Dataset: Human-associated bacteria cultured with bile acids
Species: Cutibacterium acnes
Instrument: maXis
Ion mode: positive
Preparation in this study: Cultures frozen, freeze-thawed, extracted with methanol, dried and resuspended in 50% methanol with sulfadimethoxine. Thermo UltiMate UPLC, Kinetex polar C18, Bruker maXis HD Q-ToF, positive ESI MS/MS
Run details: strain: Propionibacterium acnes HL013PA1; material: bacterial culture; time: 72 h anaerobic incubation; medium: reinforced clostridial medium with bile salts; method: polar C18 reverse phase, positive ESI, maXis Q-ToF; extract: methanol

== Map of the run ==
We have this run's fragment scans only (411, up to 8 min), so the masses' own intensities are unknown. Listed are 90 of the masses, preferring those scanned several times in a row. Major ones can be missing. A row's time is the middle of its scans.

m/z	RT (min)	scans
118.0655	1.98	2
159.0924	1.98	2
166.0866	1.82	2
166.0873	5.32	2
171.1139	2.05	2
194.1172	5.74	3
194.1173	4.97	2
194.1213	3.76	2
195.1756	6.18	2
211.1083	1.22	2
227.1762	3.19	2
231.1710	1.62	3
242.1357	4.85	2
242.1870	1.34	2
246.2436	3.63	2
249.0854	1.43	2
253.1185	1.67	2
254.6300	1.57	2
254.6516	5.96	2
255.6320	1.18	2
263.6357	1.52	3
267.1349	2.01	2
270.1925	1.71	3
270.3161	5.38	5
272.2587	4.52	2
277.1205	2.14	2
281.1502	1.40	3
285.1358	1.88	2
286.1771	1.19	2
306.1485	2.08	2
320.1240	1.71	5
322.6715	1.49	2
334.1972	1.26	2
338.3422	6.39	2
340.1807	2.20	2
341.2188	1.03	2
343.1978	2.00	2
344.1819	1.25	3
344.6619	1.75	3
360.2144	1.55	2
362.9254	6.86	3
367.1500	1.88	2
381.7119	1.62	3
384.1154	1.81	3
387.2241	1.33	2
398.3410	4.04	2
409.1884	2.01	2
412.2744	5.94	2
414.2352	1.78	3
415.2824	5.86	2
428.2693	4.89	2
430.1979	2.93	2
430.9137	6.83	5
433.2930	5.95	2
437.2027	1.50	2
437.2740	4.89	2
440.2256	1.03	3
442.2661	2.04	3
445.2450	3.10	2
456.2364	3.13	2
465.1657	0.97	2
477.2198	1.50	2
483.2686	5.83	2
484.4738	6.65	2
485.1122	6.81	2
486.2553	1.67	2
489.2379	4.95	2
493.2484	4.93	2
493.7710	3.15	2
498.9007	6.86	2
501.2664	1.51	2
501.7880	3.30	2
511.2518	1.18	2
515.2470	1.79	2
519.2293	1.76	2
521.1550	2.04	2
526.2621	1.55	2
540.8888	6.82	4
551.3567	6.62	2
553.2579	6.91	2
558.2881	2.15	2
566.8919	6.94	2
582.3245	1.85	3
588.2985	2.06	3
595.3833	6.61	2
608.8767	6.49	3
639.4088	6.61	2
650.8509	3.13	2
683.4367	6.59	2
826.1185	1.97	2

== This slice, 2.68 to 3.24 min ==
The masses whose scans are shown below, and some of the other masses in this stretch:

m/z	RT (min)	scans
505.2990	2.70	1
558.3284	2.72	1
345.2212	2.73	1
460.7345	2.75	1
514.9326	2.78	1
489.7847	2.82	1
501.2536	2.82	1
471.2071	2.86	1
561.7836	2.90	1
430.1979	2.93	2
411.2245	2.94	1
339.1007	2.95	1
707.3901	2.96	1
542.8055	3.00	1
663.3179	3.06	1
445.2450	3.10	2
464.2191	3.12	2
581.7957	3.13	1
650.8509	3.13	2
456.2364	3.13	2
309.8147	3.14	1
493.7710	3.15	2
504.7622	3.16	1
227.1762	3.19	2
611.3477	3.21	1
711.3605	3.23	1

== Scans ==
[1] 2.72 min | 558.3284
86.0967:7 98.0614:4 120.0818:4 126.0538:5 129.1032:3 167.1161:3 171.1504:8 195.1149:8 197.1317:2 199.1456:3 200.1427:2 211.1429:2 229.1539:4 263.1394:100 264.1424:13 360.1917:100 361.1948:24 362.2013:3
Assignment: Likely CC(C)C(N)C(=O)NC(C(=O)N1CCCC1C(=O)N1CCCC1C(=O)NC(Cc1ccccc1)C(=O)O)C(C)C or a close isomer (C29H43N5O6, [M+H]+). (p = 0.77).
Fragment ions: 360.1917 = C19H26N3O4+ loss of C10H18N2O2; 263.1394 = C14H19N2O3+; 86.0967 = C5H12N+

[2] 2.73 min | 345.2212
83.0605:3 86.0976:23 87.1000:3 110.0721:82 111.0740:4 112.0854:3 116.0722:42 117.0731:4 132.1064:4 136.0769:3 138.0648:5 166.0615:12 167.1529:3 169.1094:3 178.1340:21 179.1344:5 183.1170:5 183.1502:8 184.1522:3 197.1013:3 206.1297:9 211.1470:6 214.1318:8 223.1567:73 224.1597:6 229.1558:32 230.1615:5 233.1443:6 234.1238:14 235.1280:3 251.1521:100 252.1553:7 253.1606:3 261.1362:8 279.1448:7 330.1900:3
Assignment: Probably not a sample metabolite as such: magnesium adduct ion, MgC13H34N2O5Na+. (p = 0.51)

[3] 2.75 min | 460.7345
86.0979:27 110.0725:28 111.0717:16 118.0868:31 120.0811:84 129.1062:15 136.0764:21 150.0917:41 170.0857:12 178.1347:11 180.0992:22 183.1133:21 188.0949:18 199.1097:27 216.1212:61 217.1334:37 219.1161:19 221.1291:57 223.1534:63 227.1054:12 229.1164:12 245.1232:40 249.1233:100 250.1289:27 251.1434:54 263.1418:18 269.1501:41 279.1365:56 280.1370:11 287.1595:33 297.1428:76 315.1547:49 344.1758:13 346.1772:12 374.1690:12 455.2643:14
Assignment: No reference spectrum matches. No confident formula. Fragments with one fitting formula: 150.0917 C9H12NO+, 136.0764 C8H10NO+, 120.0811 C8H10N+, 118.0868 C5H12NO2+.

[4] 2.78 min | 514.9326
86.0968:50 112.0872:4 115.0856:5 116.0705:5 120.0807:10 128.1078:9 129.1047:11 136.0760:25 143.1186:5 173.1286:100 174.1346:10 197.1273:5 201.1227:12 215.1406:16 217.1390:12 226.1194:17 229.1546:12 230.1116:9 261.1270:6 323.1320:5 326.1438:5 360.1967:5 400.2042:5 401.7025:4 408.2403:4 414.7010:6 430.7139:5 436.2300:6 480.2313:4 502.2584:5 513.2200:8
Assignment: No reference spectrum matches. No confident formula. Fragments with one fitting formula: 143.1186 C7H15N2O+, 136.0760 C8H10NO+, 128.1078 C7H14NO+, 120.0807 C8H10N+, 116.0705 C5H10NO2+, 115.0856 C5H11N2O+, 86.0968 C5H12N+.

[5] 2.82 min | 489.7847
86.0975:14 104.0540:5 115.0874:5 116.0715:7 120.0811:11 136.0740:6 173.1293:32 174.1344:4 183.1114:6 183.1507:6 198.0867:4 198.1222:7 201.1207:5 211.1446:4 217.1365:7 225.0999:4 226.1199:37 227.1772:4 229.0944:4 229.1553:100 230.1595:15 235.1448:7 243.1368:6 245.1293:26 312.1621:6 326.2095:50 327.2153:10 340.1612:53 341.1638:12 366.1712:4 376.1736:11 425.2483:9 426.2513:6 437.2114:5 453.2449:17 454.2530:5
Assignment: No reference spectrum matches. No confident formula. Fragments with one fitting formula: 120.0811 C8H10N+, 116.0715 C5H10NO2+.

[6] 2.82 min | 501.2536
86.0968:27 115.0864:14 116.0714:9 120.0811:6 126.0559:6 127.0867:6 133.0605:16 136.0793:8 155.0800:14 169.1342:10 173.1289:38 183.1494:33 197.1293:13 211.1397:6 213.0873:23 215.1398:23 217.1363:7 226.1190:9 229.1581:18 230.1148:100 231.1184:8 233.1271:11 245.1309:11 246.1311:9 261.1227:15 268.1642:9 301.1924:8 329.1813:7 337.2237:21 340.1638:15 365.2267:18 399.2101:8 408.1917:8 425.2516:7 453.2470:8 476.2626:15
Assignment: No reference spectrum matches. No confident formula. Fragments with one fitting formula: 169.1342 C9H17N2O+, 127.0867 C6H11N2O+, 126.0559 C6H8NO2+, 120.0811 C8H10N+, 116.0714 C5H10NO2+, 115.0864 C5H11N2O+, 86.0968 C5H12N+.

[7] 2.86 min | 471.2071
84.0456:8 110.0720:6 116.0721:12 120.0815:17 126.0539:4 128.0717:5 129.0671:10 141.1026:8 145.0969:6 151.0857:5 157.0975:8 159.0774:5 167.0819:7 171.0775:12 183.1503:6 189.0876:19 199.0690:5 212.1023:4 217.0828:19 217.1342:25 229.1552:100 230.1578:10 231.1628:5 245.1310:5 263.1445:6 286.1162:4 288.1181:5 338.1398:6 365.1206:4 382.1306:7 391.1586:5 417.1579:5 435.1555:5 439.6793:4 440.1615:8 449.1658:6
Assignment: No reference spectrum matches. No confident formula. Fragments with one fitting formula: 145.0969 C6H13N2O2+, 141.1026 C7H13N2O+, 120.0815 C8H10N+.

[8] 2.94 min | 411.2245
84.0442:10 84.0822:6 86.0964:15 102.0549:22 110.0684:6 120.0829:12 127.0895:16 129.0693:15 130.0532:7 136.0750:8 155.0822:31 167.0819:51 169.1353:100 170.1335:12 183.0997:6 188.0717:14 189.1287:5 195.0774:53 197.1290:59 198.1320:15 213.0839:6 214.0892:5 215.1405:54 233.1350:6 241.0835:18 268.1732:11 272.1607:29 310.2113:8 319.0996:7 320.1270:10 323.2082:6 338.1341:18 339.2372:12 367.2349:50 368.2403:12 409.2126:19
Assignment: Ion formula probably C19H31N4O6+. A better scan would help confirm this. (p = 0.77).
Fragment ions: 367.2349 = C18H31N4O4+ loss of CO2; 339.2372 = C17H31N4O3+ loss of C2O3; 338.1341 = C15H20N3O6+ loss of C4H11N; 323.2082 = C16H27N4O3+ loss of C3H4O3; 310.2113 = C16H28N3O3+ loss of C3H3NO3; 272.1607 = C12H22N3O4+ loss of C7H9NO2; 215.1405 = C13H17N3+•; 213.0839 = C4H13N4O6+ loss of C15H18; 197.1290 = C10H17N2O2+; 195.0774 = C9H11N2O3+; 188.0717 = C11H10NO2+; 167.0819 = C8H11N2O2+; 155.0822 = C7H11N2O2+; 136.0750 = C8H10NO+; 129.0693 = C10H9+; 102.0549 = C4H8NO2+; 86.0964 = C5H12N+; 84.0442 = C4H6NO+

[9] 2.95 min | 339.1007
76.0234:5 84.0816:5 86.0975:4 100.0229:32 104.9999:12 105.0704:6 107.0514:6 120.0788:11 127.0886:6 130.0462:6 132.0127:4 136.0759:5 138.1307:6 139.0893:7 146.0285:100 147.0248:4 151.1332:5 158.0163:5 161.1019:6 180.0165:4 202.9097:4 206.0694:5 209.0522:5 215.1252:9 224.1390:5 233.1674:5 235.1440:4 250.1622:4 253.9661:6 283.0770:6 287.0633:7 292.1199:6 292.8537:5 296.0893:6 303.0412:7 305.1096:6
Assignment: Ion formula probably C15H19N2O5S+. A better scan would help confirm this. Much of the strong signal is not assigned to this ion.

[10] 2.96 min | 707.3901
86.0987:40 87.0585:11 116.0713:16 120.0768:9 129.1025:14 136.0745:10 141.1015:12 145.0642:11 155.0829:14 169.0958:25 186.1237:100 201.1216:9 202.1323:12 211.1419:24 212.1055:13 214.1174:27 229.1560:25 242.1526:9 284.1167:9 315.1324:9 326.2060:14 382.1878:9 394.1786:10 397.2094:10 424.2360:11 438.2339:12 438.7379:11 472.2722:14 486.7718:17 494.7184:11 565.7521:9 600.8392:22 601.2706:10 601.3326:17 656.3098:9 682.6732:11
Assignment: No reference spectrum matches. No confident formula. Fragments with one fitting formula: 129.1025 C6H13N2O+, 116.0713 C5H10NO2+.

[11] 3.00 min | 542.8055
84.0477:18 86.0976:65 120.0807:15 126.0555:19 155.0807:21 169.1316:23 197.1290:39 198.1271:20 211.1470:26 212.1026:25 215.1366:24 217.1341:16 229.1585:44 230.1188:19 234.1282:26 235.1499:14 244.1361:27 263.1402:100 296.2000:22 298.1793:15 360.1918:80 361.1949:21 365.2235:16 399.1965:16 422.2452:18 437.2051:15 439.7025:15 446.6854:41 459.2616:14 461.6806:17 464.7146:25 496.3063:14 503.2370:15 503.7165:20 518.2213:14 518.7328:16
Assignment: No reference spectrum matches. No confident formula. Fragments with one fitting formula: 126.0555 C6H8NO2+, 120.0807 C8H10N+.

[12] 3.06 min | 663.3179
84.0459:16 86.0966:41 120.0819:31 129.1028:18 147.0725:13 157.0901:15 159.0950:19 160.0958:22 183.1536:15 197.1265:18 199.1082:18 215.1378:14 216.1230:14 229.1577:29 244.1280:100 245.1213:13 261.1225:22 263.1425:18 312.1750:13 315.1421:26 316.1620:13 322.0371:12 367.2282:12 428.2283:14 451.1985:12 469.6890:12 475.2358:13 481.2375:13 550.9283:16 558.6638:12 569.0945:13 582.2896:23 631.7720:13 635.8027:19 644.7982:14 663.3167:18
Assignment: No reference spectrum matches. No confident formula. Fragments with one fitting formula: 129.1028 C6H13N2O+, 86.0966 C5H12N+.

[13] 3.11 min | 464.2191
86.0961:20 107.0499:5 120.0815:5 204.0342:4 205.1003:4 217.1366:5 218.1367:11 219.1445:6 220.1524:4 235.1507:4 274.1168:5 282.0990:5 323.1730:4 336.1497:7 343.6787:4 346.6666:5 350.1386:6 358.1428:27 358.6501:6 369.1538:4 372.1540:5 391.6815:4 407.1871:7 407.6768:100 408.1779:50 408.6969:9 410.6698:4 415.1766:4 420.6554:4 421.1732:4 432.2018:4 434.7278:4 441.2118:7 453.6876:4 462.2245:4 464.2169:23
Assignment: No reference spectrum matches. No confident formula. Fragments with one fitting formula: 120.0815 C8H10N+, 86.0961 C5H12N+.

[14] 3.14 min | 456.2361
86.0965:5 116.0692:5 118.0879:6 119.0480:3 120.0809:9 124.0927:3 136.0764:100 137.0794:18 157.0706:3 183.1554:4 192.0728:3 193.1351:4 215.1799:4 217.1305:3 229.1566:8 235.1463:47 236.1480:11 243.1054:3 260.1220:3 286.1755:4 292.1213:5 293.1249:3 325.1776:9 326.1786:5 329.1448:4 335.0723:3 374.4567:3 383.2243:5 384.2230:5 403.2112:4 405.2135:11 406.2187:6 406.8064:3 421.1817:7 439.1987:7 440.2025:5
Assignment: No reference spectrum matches. No confident formula. Fragments with one fitting formula: 136.0764 C8H10NO+, 120.0809 C8H10N+.

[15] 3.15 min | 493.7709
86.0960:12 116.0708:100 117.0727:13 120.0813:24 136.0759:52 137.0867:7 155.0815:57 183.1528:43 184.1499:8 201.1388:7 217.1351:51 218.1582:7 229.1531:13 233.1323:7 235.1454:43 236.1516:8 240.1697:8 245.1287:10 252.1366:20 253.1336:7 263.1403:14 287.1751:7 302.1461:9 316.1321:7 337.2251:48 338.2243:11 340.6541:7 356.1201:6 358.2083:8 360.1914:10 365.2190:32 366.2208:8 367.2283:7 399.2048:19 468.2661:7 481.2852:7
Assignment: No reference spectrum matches. No confident formula. Fragments with one fitting formula: 136.0759 C8H10NO+, 120.0813 C8H10N+, 116.0708 C5H10NO2+, 86.0960 C5H12N+.

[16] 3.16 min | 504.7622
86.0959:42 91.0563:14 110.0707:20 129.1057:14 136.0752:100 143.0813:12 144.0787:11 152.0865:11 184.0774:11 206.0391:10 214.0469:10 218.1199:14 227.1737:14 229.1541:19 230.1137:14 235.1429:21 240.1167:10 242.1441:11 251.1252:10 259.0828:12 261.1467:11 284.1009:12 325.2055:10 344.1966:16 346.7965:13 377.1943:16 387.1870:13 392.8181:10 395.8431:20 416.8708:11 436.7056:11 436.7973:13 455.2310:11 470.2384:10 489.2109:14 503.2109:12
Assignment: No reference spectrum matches. No confident formula. Fragments with one fitting formula: 143.0813 C6H11N2O2+, 110.0707 C5H8N3+, 86.0959 C5H12N+.

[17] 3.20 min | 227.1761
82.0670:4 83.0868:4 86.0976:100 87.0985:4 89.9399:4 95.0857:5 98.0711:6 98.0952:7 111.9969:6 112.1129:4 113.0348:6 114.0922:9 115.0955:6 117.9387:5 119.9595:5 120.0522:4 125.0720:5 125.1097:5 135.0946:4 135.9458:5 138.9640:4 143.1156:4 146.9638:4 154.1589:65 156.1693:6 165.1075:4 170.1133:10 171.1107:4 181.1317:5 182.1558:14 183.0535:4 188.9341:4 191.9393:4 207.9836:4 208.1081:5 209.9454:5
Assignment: Ion formula probably C12H23N2O2+.

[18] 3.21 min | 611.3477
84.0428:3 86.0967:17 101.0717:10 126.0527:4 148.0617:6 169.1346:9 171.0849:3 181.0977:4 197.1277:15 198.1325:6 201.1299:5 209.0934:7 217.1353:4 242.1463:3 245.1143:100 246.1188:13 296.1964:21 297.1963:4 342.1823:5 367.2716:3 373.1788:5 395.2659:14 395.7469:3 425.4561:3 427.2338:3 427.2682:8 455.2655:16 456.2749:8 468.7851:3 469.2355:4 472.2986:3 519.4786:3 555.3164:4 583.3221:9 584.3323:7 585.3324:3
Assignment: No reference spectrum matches. No confident formula. Fragments with one fitting formula: 101.0717 C4H9N2O+, 86.0967 C5H12N+.

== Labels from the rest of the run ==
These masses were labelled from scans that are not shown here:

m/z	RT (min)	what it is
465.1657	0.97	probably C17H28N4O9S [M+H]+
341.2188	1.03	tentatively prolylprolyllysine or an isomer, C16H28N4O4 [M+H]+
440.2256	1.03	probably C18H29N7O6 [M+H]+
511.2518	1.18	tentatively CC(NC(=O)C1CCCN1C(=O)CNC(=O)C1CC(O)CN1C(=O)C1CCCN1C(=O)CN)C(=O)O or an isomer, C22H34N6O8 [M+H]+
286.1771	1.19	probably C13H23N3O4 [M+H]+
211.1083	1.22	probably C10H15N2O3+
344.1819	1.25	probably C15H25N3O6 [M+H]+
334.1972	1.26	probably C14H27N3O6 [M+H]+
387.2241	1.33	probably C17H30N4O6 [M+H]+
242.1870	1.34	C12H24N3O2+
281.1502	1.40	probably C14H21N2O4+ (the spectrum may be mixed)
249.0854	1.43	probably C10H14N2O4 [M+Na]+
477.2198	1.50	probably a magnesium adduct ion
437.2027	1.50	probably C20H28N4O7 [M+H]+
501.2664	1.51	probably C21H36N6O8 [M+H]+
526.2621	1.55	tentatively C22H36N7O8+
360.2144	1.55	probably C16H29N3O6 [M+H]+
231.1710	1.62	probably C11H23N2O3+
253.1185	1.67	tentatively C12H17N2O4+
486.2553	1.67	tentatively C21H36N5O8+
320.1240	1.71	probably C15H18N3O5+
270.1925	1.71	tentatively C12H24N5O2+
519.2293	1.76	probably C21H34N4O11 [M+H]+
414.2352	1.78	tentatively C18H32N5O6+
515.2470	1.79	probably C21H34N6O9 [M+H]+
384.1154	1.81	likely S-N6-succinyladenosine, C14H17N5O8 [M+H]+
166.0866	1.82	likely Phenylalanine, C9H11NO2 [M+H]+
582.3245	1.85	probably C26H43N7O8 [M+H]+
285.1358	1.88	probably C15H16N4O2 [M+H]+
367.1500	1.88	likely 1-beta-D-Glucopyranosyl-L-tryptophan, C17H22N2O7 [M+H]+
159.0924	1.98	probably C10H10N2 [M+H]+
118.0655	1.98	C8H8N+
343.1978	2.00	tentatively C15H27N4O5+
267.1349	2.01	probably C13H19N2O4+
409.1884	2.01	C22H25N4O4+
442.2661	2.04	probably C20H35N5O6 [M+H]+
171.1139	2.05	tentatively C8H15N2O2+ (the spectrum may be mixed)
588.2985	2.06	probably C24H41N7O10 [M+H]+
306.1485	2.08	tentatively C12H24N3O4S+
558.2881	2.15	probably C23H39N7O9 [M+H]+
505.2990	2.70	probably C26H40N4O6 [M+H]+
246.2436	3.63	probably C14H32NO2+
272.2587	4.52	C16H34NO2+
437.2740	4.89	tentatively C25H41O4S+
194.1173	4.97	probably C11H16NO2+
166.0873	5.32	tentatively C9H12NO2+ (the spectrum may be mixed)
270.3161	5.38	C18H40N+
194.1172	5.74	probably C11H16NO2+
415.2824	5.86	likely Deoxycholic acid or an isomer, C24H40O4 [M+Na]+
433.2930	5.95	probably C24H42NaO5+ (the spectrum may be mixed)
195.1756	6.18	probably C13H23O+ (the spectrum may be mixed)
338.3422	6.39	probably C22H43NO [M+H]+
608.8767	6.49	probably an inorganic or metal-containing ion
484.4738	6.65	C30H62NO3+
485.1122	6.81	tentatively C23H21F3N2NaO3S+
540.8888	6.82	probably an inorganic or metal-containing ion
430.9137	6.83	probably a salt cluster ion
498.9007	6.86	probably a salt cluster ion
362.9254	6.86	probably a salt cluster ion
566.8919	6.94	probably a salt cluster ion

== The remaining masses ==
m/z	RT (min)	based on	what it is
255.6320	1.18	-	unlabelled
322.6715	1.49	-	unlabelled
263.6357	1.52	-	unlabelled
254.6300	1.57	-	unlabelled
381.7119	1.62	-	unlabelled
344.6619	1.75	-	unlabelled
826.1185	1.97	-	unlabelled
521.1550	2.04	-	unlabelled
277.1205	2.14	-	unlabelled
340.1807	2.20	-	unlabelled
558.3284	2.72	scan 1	likely CC(C)C(N)C(=O)NC(C(=O)N1CCCC1C(=O)N1CCCC1C(=O)NC(Cc1ccccc1)C(=O)O)C(C)C or an isomer, C29H43N5O6 [M+H]+
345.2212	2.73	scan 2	probably a magnesium adduct ion
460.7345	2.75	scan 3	unlabelled
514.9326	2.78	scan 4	unlabelled
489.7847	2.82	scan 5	unlabelled
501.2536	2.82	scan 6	unlabelled
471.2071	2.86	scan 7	unlabelled
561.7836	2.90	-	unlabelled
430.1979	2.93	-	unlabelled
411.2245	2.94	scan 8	tentatively C19H31N4O6+
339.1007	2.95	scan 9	tentatively C15H19N2O5S+ (the spectrum may be mixed)
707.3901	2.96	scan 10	unlabelled
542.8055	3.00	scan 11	unlabelled
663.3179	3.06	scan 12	unlabelled
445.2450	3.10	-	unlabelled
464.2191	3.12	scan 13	unlabelled
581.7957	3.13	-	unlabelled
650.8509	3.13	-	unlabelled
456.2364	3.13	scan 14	unlabelled
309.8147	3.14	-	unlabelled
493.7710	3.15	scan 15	unlabelled
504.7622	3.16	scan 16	unlabelled
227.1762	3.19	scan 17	tentatively C12H23N2O2+
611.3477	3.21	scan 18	unlabelled
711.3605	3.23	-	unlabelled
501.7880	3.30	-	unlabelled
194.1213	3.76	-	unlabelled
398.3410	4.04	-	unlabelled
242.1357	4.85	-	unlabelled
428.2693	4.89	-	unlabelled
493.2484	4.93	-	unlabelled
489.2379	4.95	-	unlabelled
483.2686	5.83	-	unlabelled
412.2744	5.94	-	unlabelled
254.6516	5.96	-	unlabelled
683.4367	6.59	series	likely an ethoxylated polymer, in a series 44.026 Da apart in neutral mass
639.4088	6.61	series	likely an ethoxylated polymer, in a series 44.026 Da apart in neutral mass
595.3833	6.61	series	likely an ethoxylated polymer, in a series 44.026 Da apart in neutral mass
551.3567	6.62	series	likely an ethoxylated polymer, in a series 44.026 Da apart in neutral mass
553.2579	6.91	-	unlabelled